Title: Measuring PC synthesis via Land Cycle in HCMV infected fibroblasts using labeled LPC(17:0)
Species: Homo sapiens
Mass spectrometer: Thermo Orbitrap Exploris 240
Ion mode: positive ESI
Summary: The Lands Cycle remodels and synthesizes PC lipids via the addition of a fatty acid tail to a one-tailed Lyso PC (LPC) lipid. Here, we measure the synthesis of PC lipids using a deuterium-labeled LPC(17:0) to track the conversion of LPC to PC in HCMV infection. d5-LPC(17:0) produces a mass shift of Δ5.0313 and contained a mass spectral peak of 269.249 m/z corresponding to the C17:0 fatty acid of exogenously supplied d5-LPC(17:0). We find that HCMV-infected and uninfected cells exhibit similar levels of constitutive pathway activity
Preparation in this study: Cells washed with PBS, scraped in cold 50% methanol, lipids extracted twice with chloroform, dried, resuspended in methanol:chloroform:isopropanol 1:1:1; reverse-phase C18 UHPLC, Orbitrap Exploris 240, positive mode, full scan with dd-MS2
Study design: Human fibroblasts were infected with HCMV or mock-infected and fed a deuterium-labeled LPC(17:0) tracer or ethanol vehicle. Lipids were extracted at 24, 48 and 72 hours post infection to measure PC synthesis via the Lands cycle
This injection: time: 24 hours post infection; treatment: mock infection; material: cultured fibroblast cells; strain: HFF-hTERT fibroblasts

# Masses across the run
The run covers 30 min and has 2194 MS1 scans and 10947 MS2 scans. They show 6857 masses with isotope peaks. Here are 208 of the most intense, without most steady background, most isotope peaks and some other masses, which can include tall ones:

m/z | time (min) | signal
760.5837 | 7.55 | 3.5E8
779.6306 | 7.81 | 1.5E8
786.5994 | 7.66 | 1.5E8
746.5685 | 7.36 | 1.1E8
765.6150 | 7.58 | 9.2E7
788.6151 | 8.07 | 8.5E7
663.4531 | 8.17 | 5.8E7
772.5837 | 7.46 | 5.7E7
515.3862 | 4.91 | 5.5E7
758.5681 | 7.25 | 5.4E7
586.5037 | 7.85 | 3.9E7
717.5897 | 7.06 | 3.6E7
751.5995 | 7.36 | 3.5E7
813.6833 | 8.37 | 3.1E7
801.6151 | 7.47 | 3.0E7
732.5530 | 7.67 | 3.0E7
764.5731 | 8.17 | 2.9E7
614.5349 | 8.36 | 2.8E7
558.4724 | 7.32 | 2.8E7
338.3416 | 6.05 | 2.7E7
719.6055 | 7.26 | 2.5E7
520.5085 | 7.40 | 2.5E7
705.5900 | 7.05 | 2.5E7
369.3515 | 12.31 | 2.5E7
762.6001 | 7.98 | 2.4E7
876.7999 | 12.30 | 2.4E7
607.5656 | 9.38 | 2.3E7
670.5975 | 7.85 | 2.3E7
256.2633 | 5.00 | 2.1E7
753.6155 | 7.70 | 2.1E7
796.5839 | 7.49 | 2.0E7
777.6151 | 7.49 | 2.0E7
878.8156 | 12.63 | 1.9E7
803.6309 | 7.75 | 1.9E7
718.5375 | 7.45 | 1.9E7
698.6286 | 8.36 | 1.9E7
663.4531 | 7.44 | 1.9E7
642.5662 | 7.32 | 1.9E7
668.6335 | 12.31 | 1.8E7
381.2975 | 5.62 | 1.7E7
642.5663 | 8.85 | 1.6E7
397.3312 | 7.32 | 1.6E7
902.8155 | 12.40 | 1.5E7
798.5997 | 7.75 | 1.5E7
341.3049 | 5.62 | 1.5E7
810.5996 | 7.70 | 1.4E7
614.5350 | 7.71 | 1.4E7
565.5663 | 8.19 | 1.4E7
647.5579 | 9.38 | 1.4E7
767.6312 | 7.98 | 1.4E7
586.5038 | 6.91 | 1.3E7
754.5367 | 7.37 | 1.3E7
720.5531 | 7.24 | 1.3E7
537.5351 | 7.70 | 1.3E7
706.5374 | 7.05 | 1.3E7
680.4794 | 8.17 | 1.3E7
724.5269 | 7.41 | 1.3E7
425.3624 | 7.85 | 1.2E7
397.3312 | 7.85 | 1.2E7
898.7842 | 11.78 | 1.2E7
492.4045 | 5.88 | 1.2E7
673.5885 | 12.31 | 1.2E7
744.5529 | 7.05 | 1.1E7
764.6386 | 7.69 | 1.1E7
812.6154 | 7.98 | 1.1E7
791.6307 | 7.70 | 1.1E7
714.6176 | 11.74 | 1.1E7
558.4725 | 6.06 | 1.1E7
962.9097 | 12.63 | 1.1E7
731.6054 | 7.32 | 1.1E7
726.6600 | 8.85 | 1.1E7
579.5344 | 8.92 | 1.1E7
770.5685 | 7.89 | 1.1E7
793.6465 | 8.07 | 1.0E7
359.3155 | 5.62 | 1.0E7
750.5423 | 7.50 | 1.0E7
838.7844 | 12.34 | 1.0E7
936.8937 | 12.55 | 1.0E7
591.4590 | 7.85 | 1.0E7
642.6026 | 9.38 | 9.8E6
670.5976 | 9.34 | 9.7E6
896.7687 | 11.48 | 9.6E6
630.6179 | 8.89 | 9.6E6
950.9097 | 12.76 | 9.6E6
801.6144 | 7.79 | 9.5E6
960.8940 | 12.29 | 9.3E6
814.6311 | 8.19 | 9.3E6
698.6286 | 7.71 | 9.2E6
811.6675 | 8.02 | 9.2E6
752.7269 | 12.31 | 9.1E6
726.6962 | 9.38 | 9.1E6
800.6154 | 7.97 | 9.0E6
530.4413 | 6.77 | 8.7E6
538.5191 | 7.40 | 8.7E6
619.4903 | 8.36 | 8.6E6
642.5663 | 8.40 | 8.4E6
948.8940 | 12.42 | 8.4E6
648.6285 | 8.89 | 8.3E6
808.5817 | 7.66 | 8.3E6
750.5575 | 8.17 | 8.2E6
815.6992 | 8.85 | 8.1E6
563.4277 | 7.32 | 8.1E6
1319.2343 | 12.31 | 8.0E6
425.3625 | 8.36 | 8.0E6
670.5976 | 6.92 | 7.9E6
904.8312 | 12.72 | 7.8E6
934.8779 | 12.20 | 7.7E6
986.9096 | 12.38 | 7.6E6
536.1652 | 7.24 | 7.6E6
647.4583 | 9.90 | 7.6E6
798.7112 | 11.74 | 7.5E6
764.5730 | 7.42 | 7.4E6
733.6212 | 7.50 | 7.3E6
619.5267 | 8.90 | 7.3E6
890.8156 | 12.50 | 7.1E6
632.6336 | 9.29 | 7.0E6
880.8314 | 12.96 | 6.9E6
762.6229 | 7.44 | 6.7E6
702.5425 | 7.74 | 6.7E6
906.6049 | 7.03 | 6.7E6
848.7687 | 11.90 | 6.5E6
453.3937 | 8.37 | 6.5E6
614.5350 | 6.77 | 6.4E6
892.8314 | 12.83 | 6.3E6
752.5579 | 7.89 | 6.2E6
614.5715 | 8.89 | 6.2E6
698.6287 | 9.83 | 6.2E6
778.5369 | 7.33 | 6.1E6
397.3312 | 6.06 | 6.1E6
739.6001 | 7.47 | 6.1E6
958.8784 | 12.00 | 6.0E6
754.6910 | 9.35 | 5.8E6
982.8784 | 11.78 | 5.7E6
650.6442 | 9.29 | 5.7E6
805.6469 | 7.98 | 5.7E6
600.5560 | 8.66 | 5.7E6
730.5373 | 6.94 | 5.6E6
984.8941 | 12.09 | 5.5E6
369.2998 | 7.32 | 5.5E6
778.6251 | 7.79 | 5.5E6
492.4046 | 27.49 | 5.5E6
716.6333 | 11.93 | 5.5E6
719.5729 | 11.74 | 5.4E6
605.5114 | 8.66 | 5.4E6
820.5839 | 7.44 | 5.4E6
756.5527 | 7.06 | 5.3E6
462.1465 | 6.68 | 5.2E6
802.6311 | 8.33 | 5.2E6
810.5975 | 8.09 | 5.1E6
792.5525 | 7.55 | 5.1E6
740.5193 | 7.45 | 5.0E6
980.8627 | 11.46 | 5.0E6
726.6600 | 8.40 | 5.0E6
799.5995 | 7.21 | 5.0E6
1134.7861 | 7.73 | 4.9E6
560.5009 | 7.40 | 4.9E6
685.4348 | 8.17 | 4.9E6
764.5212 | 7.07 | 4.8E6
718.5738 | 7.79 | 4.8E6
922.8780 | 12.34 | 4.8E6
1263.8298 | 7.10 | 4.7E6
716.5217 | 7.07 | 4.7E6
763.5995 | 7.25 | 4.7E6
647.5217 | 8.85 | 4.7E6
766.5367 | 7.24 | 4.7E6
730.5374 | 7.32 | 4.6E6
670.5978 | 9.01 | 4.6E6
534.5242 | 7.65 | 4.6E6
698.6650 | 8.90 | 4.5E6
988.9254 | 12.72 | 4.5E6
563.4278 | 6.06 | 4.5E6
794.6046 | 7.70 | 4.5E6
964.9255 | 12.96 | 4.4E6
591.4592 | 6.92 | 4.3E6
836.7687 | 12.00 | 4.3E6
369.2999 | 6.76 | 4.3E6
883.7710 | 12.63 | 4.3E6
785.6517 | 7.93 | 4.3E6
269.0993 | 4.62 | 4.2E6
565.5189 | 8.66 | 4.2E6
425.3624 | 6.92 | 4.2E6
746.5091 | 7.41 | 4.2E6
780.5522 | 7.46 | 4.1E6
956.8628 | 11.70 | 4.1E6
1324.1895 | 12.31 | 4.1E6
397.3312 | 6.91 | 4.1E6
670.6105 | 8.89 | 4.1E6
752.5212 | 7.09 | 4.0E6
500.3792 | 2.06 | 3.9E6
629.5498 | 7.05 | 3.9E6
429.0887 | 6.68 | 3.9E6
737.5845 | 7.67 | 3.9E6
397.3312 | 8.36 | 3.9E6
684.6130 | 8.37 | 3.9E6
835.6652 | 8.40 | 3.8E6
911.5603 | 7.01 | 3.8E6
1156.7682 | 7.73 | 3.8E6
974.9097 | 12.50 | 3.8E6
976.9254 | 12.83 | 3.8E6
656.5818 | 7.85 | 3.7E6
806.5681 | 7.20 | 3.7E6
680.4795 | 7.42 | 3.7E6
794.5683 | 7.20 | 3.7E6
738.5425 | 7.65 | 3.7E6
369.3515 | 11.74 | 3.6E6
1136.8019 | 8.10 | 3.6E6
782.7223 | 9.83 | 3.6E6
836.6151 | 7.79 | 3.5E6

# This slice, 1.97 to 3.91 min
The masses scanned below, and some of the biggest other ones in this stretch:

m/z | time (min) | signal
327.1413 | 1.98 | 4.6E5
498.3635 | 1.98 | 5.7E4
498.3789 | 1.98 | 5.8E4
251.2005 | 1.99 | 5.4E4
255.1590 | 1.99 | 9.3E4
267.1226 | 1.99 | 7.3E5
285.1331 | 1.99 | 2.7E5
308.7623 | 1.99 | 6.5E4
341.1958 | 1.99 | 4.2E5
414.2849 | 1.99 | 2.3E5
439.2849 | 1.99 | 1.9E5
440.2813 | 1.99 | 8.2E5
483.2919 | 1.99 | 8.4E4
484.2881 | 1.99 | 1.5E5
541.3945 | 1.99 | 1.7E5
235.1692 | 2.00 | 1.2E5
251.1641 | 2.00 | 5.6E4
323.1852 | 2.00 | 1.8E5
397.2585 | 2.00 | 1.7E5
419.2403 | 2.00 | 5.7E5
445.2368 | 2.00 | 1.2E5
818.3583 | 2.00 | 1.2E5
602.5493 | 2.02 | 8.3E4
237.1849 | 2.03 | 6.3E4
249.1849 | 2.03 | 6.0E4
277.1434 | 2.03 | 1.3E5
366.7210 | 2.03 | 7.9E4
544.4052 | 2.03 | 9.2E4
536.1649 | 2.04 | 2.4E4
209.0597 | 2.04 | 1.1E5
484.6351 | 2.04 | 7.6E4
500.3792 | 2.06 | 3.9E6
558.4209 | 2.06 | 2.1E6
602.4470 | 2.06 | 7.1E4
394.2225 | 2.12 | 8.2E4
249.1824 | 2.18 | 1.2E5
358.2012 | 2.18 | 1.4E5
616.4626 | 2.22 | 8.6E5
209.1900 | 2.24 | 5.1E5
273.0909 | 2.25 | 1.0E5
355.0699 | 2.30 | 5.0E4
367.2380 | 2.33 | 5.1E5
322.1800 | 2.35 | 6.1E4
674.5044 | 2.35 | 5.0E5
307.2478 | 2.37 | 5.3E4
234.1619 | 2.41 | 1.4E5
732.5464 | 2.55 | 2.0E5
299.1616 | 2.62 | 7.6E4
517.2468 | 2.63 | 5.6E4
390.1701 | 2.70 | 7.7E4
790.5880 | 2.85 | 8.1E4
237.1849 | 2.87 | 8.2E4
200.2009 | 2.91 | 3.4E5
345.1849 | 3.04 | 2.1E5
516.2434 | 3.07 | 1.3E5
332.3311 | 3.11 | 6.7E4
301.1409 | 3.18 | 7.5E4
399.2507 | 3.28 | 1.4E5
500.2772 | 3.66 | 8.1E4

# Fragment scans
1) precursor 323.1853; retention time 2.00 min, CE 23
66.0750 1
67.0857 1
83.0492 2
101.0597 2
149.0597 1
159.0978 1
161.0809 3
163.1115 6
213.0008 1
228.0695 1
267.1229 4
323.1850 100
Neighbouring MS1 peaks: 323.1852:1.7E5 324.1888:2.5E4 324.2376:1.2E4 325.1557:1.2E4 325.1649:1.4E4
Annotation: Tentative composition C18H27O5+. Confidence 0.81.
Peak formulas, by exact mass:
  83.0492 = C5H7O+
  101.0597 = C5H9O2+
  149.0597 = C9H9O2+
  161.0809 = C7H13O4+
  163.1115 = C11H15O+
  267.1229 = C14H19O5+ loss of C4H8
  323.1850 = C18H27O5+ (precursor)

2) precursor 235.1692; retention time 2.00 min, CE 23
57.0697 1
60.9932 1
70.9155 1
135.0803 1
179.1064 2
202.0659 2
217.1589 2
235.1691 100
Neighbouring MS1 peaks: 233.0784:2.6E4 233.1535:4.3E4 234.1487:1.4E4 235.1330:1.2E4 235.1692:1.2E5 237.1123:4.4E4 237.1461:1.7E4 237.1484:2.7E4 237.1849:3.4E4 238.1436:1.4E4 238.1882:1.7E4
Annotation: Composition C15H23O2+; not identified further. Confidence 0.98.
Peak formulas, by exact mass:
  57.0697 = C4H9+
  135.0803 = C9H11O+
  179.1064 = C11H15O2+ loss of C4H8
  217.1589 = C15H21O+ loss of H2O
  235.1691 = C15H23O2+ (precursor)
Chance of each structure for C15H22O2 [M+H]+:
  Coprinol, Cc1c(O)c2c(c(C)c1CCO)CC(C)(C)C2: 0.12
  8-tert-butyl-2,2-dimethyl-3,4-dihydrochromen-4-ol, CC1(C)CC(O)c2cccc(C(C)(C)C)c2O1: 0.06
  3,5-Ditert-butyl-4-hydroxybenzaldehyde, CC(C)(C)c1cc(C=O)cc(C(C)(C)C)c1O: 0.06
  C=C(C)C1CCC(C)C2=C(C1)C(C)(O)CC2=O: 0.04
  (4alpha,5alpha)-11-Eremophilene-2,9-dione, C=C(C)C1CC(=O)C2CC(=O)CC(C)C2(C)C1: 0.03
  not listed: 0.69

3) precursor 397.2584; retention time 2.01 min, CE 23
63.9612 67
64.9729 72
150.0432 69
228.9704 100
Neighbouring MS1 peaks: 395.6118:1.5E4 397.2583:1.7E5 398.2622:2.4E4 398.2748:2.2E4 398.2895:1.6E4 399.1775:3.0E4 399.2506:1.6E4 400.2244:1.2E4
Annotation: Tentative composition C22H37O6+. A better scan would help confirm this. Some main peaks are unassigned, so the spectrum may be mixed.

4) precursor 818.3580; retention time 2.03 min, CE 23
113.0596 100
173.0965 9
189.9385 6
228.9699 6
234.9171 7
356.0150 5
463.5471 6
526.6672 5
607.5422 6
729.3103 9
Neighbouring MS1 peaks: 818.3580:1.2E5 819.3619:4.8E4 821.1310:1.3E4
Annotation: Tentative composition C41H56NO16+. Confidence 0.57.
Peak formulas, by exact mass:
  113.0596 = C6H9O2+
  173.0965 = C12H13O+
  729.3103 = C38H49O14+ loss of C3H7NO2

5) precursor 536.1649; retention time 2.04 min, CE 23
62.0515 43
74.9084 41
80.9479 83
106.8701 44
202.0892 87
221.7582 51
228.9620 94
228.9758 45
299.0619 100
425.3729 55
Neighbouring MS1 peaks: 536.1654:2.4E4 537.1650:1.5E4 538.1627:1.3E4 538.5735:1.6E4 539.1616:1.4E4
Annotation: Reads as siloxane background ion. A better scan would help confirm this. Confidence 0.93.

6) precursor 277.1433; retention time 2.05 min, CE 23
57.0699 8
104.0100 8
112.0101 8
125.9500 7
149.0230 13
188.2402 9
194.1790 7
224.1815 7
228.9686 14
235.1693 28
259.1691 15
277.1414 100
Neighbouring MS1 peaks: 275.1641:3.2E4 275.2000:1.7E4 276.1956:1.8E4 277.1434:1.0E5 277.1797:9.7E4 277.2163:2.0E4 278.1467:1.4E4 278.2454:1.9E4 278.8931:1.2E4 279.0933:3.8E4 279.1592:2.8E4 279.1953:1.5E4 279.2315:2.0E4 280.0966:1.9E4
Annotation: Tentative composition C16H21O4+. The call may need more than this one scan. The spectrum may be mixed.

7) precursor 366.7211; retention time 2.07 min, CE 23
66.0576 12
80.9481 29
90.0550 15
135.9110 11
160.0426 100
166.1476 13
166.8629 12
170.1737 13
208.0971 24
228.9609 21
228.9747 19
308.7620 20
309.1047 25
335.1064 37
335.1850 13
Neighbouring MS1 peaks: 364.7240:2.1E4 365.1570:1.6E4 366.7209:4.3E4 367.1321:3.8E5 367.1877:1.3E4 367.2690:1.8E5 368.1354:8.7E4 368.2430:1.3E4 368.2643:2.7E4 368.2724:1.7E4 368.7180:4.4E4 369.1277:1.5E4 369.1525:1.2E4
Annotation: Reads as inorganic or metal-containing ion. A better scan would help confirm this. Confidence 0.78. The spectrum may be mixed.

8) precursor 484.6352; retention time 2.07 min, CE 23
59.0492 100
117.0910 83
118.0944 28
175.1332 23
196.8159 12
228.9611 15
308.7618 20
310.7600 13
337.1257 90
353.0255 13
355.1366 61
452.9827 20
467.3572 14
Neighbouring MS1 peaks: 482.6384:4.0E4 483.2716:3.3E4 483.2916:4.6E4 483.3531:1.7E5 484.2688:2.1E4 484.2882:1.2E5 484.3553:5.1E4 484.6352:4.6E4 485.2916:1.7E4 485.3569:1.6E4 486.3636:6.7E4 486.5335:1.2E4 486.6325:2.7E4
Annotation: Not annotated. The spectrum may be mixed.

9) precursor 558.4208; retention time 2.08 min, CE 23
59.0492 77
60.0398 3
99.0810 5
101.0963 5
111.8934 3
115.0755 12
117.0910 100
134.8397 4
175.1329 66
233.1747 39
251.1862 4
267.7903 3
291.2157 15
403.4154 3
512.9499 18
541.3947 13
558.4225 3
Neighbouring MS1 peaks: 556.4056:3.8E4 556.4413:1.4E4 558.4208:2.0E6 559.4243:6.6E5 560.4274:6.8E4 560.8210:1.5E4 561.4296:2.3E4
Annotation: Likely PPG (9), CC(O)COC(C)COC(C)COC(C)COC(C)COC(C)COC(C)COC(C)COC(C)CO (C27H56O10, [M+NH4]+). Confidence 0.87. Class: Organooxygen compounds.
Peak formulas, by exact mass:
  59.0492 = C3H7O+
  99.0810 = C6H11O+
  101.0963 = C6H13O+
  115.0755 = C6H11O2+
  117.0910 = C6H13O2+
  175.1329 = C9H19O3+
  233.1747 = C12H25O4+
  291.2157 = C15H31O5+
  541.3947 = C27H57O10+ loss of NH3
  558.4225 = C27H60NO10+ (precursor)
Chance of each structure for C27H56O10 [M+NH4]+:
  PPG (9), CC(O)COC(C)COC(C)COC(C)COC(C)COC(C)COC(C)COC(C)COC(C)CO: 0.87
  not listed: 0.13

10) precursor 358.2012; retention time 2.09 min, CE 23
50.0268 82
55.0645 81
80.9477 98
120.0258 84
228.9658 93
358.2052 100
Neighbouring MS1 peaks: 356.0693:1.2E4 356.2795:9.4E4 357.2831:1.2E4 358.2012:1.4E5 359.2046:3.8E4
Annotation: Tentative composition C21H28NO4+. A better scan would help confirm this.

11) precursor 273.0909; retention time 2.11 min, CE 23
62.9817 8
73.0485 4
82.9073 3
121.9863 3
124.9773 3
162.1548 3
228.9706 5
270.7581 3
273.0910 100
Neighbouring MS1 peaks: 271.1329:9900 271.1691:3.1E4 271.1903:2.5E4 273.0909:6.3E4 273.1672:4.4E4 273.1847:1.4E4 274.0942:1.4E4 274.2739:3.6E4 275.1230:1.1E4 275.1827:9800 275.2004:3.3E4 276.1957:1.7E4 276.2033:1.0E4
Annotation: Tentative composition C19H13O2+. A better scan would help confirm this.

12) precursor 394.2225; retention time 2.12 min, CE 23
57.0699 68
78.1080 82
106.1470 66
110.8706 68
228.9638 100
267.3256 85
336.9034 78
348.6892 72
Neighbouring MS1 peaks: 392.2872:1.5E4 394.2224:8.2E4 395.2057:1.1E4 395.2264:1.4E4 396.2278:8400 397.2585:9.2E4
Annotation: Tentative composition C21H32NO6+. Another ion of the same compound would help confirm this. Some main peaks are unassigned, so the spectrum may be mixed.

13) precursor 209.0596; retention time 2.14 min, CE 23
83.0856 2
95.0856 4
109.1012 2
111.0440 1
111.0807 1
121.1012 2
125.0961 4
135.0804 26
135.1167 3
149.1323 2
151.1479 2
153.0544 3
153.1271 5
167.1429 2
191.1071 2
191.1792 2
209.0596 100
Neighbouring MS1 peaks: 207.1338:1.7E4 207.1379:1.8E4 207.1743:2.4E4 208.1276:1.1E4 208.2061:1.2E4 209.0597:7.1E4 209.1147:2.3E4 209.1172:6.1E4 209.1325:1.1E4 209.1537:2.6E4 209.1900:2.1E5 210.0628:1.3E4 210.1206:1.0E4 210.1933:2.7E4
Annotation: No confident match or formula. The spectrum may be mixed.

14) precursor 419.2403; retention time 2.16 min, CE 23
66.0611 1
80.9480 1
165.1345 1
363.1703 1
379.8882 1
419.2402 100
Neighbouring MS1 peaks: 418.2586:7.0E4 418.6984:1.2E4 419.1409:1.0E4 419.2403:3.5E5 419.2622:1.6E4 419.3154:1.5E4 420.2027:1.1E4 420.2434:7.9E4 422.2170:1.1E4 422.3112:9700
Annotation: Tentative composition C22H36NaO6+. Another ion of the same compound would help confirm this.

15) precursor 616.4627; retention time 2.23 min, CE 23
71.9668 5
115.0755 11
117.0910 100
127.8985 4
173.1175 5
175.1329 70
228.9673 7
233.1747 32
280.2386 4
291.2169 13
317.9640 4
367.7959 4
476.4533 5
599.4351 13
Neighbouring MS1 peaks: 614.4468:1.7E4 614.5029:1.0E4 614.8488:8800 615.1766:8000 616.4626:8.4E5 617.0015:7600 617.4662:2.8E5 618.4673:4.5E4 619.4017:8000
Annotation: PPG (10), CC(O)COC(C)COC(C)COC(C)COC(C)COC(C)COC(C)COC(C)COC(C)COC(C)CO or a close isomer (C30H62O11, [M+NH4]+). Confidence 0.92. Class: Organooxygen compounds.
Peak formulas, by exact mass:
  115.0755 = C6H11O2+
  117.0910 = C6H13O2+
  173.1175 = C9H17O3+
  175.1329 = C9H19O3+
  233.1747 = C12H25O4+
  291.2169 = C15H31O5+
  599.4351 = C30H63O11+ loss of NH3
Chance of each structure for C30H62O11 [M+NH4]+:
  PPG (10), CC(O)COC(C)COC(C)COC(C)COC(C)COC(C)COC(C)COC(C)COC(C)COC(C)CO: 0.47
  CC(O)COC(C)COC(C)COC(C)COC(C)COCC(C)OCC(C)OCC(C)OCC(C)OCC(C)O: 0.10
  not listed: 0.43

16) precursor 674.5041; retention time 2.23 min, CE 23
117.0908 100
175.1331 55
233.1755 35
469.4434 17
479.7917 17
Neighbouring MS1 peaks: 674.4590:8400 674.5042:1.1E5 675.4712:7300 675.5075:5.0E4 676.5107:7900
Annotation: Tentatively PPG (11), CC(O)COC(C)COC(C)COC(C)COC(C)COC(C)COC(C)COC(C)COC(C)COC(C)COC(C)CO or a related isomer (C33H68O12, [M+NH4]+). Confidence 0.57. Class: Organooxygen compounds. A better scan would help confirm this.
Peak formulas, by exact mass:
  117.0908 = C6H13O2+
  175.1331 = C9H19O3+
  233.1755 = C12H25O4+
Chance of each structure for C33H68O12 [M+NH4]+:
  PPG (11), CC(O)COC(C)COC(C)COC(C)COC(C)COC(C)COC(C)COC(C)COC(C)COC(C)COC(C)CO: 0.32
  not listed: 0.68

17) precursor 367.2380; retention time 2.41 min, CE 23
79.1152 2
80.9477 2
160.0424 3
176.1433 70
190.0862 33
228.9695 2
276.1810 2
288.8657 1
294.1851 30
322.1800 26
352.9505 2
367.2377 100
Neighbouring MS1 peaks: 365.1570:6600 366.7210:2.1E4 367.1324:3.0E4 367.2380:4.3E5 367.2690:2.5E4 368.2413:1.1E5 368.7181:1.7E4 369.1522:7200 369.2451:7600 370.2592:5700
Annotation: 2-Benzyl-2-dimethylamino-1-(4-morpholinophenyl)-1-butanone, C23H30N2O2, [M+H]+, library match (level 2). SMILES c1cc(C(=O)C(CC)(Cc2ccccc2)N(C)C)ccc1N1CCOCC1.
Peak formulas, by exact mass:
  176.1433 = C12H18N+
  190.0862 = C11H12NO2+
  294.1851 = C20H24NO+ loss of C3H7NO
  322.1800 = C21H24NO2+ loss of C2H7N
  367.2377 = C23H31N2O2+ (precursor)

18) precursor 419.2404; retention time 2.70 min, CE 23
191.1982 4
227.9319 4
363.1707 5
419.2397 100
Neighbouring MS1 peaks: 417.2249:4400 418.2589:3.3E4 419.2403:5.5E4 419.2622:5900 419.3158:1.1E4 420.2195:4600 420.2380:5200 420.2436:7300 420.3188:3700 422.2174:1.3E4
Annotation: Tentative composition C22H36NaO6+. Another ion of the same compound would help confirm this.

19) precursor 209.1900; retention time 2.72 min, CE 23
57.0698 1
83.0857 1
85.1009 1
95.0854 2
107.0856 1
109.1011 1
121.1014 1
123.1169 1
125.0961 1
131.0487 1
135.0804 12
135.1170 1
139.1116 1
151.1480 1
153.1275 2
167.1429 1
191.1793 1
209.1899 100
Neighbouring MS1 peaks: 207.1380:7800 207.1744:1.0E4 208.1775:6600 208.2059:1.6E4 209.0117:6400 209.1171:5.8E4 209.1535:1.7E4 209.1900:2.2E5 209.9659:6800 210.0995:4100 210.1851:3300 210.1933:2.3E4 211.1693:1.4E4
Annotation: Composition C14H25O+; not identified further.

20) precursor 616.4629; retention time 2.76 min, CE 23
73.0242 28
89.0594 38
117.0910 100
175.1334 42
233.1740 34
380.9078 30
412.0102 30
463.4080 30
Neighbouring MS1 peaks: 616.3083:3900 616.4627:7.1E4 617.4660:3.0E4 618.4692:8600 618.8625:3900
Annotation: Likely PPG (10), CC(O)COC(C)COC(C)COC(C)COC(C)COC(C)COC(C)COC(C)COC(C)COC(C)CO or a close isomer (C30H62O11, [M+NH4]+). A better scan would help confirm this. Confidence 0.79.
Peak formulas, by exact mass:
  89.0594 = C4H9O2+
  117.0910 = C6H13O2+
  175.1334 = C9H19O3+
  233.1740 = C12H25O4+
Chance of each structure for C30H62O11 [M+NH4]+:
  PPG (10), CC(O)COC(C)COC(C)COC(C)COC(C)COC(C)COC(C)COC(C)COC(C)COC(C)CO: 0.31
  not listed: 0.69

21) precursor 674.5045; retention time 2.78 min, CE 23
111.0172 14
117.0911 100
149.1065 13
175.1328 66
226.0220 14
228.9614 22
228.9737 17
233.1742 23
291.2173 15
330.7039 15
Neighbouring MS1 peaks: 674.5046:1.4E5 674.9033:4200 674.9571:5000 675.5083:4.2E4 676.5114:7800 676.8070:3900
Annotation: Likely PPG (11), CC(O)COC(C)COC(C)COC(C)COC(C)COC(C)COC(C)COC(C)COC(C)COC(C)COC(C)CO (C33H68O12, [M+NH4]+). A better scan would help confirm this. Confidence 0.76.
Peak formulas, by exact mass:
  117.0911 = C6H13O2+
  175.1328 = C9H19O3+
  233.1742 = C12H25O4+
  291.2173 = C15H31O5+
Chance of each structure for C33H68O12 [M+NH4]+:
  PPG (11), CC(O)COC(C)COC(C)COC(C)COC(C)COC(C)COC(C)COC(C)COC(C)COC(C)COC(C)CO: 0.76
  not listed: 0.24

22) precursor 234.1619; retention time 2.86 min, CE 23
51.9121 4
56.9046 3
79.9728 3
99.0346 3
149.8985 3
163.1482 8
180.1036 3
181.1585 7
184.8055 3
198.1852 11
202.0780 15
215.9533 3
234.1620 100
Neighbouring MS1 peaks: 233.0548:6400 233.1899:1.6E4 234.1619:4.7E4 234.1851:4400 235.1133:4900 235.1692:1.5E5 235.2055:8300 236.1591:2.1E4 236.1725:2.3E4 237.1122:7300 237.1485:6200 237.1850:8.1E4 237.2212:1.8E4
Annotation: Precursor loses HCl to 198.1852.

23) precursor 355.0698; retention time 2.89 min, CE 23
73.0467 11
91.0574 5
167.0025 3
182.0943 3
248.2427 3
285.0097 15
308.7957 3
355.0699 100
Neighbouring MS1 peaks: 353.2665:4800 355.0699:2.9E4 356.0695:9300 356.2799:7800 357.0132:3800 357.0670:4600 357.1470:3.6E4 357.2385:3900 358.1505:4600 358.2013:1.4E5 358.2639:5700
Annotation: Reads as siloxane background ion. Confidence 0.95.

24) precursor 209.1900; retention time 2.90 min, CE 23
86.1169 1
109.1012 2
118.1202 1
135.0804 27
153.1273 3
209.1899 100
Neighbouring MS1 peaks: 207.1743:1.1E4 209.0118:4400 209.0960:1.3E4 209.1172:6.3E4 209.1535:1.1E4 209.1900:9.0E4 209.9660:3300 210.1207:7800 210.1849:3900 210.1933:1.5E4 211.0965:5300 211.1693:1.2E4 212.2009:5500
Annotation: Tentative composition C14H25O+. A better scan would help confirm this. The spectrum may be mixed.

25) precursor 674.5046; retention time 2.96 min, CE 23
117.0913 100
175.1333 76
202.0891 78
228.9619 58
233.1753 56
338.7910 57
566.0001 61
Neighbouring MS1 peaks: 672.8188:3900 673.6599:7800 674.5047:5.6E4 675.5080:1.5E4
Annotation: Tentative composition C33H72NO12+. A better scan would help confirm this. Some main peaks are unassigned, so the spectrum may be mixed.

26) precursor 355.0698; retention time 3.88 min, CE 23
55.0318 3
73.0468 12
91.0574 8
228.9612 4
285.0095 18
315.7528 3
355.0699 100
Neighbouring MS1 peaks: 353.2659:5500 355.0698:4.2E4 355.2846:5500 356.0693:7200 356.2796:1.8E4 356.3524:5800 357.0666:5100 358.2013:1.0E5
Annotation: Reads as siloxane background ion. Confidence 0.95.

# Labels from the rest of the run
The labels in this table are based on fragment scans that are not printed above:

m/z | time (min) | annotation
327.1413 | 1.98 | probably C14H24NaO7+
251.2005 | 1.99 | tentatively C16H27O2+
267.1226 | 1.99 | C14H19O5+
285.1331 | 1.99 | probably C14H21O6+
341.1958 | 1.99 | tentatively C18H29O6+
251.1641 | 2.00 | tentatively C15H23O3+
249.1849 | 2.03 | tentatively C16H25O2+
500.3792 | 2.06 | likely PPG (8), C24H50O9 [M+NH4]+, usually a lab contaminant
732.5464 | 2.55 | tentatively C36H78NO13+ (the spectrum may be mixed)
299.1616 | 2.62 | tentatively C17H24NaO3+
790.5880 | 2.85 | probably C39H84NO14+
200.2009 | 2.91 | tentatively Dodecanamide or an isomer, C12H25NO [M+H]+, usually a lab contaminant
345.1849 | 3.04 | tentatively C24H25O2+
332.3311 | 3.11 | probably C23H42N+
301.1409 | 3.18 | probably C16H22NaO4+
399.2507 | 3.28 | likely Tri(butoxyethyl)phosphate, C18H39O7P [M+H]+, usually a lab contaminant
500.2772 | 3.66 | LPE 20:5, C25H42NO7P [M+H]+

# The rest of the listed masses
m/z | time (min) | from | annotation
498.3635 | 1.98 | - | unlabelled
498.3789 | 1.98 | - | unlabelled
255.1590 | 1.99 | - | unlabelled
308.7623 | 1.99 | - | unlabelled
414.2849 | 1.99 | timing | probably [M+NH4]+ of the molecule that gives 419.2403 (tentatively C22H36O6)
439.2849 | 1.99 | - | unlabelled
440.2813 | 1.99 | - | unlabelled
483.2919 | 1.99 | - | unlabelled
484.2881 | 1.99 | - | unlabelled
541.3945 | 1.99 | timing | probably [M+H]+ of the molecule that gives 558.4209 (likely PPG (9)), usually a lab contaminant
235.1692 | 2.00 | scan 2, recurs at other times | C15H23O2+ (perhaps background, or a peak's tail)
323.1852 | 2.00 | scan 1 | tentatively C18H27O5+
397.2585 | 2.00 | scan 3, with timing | probably [M+H]+ of the molecule that gives 419.2403 (tentatively C22H36O6)
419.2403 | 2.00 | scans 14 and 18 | tentatively C22H36NaO6+, which with 397.2585 and 414.2849 fits [M+Na]+ of C22H36O6
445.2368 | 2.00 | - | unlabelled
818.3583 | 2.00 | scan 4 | tentatively C41H56NO16+
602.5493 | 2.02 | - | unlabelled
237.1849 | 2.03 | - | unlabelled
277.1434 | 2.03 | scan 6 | tentatively C16H21O4+ (the spectrum may be mixed)
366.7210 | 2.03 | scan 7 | probably an inorganic or metal-containing ion
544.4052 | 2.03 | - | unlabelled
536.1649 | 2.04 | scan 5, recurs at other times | probably a siloxane background ion (perhaps background, or a peak's tail)
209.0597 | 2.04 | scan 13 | unlabelled
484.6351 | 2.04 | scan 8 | unlabelled
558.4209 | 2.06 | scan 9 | likely PPG (9), C27H56O10 [M+NH4]+, usually a lab contaminant
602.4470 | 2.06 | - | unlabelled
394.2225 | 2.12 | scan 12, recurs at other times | tentatively C21H32NO6+ (the spectrum may be mixed) (perhaps background, or a peak's tail)
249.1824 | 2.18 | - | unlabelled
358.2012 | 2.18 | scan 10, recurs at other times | tentatively C21H28NO4+ (perhaps background, or a peak's tail)
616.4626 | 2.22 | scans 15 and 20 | PPG (10) or an isomer, C30H62O11 [M+NH4]+, usually a lab contaminant
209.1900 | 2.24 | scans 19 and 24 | probably C14H25O+
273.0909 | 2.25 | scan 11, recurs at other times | tentatively C19H13O2+ (perhaps background, or a peak's tail)
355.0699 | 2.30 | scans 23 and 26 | probably a siloxane background ion
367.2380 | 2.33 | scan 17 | putatively 2-Benzyl-2-dimethylamino-1-(4-morpholinophenyl)-1-butanone, C23H30N2O2 [M+H]+, usually a lab contaminant
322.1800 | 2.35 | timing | probably an in-source fragment of the molecule that gives 367.2380 (C23H30N2O2), usually a lab contaminant
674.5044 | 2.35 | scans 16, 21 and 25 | likely PPG (11), C33H68O12 [M+NH4]+, usually a lab contaminant
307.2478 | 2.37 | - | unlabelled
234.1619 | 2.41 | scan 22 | unlabelled
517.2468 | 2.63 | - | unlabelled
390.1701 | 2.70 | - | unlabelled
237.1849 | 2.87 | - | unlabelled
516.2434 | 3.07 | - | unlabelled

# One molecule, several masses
- At 2.00 min, 3 masses probably come from one molecule, C22H36O6: 419.2403 [M+Na]+, 397.2585 [M+H]+ and 414.2849 [M+NH4]+.
- At 2.06 min, 2 masses probably come from one molecule, likely PPG (9) (C27H56O10), usually a lab contaminant: 558.4209 [M+NH4]+ and 541.3945 [M+H]+.
- At 2.33 min, 2 masses probably come from one molecule, putatively 2-Benzyl-2-dimethylamino-1-(4-morpholinophenyl)-1-butanone (C23H30N2O2), usually a lab contaminant: 367.2380 [M+H]+ and 322.1800 fragment.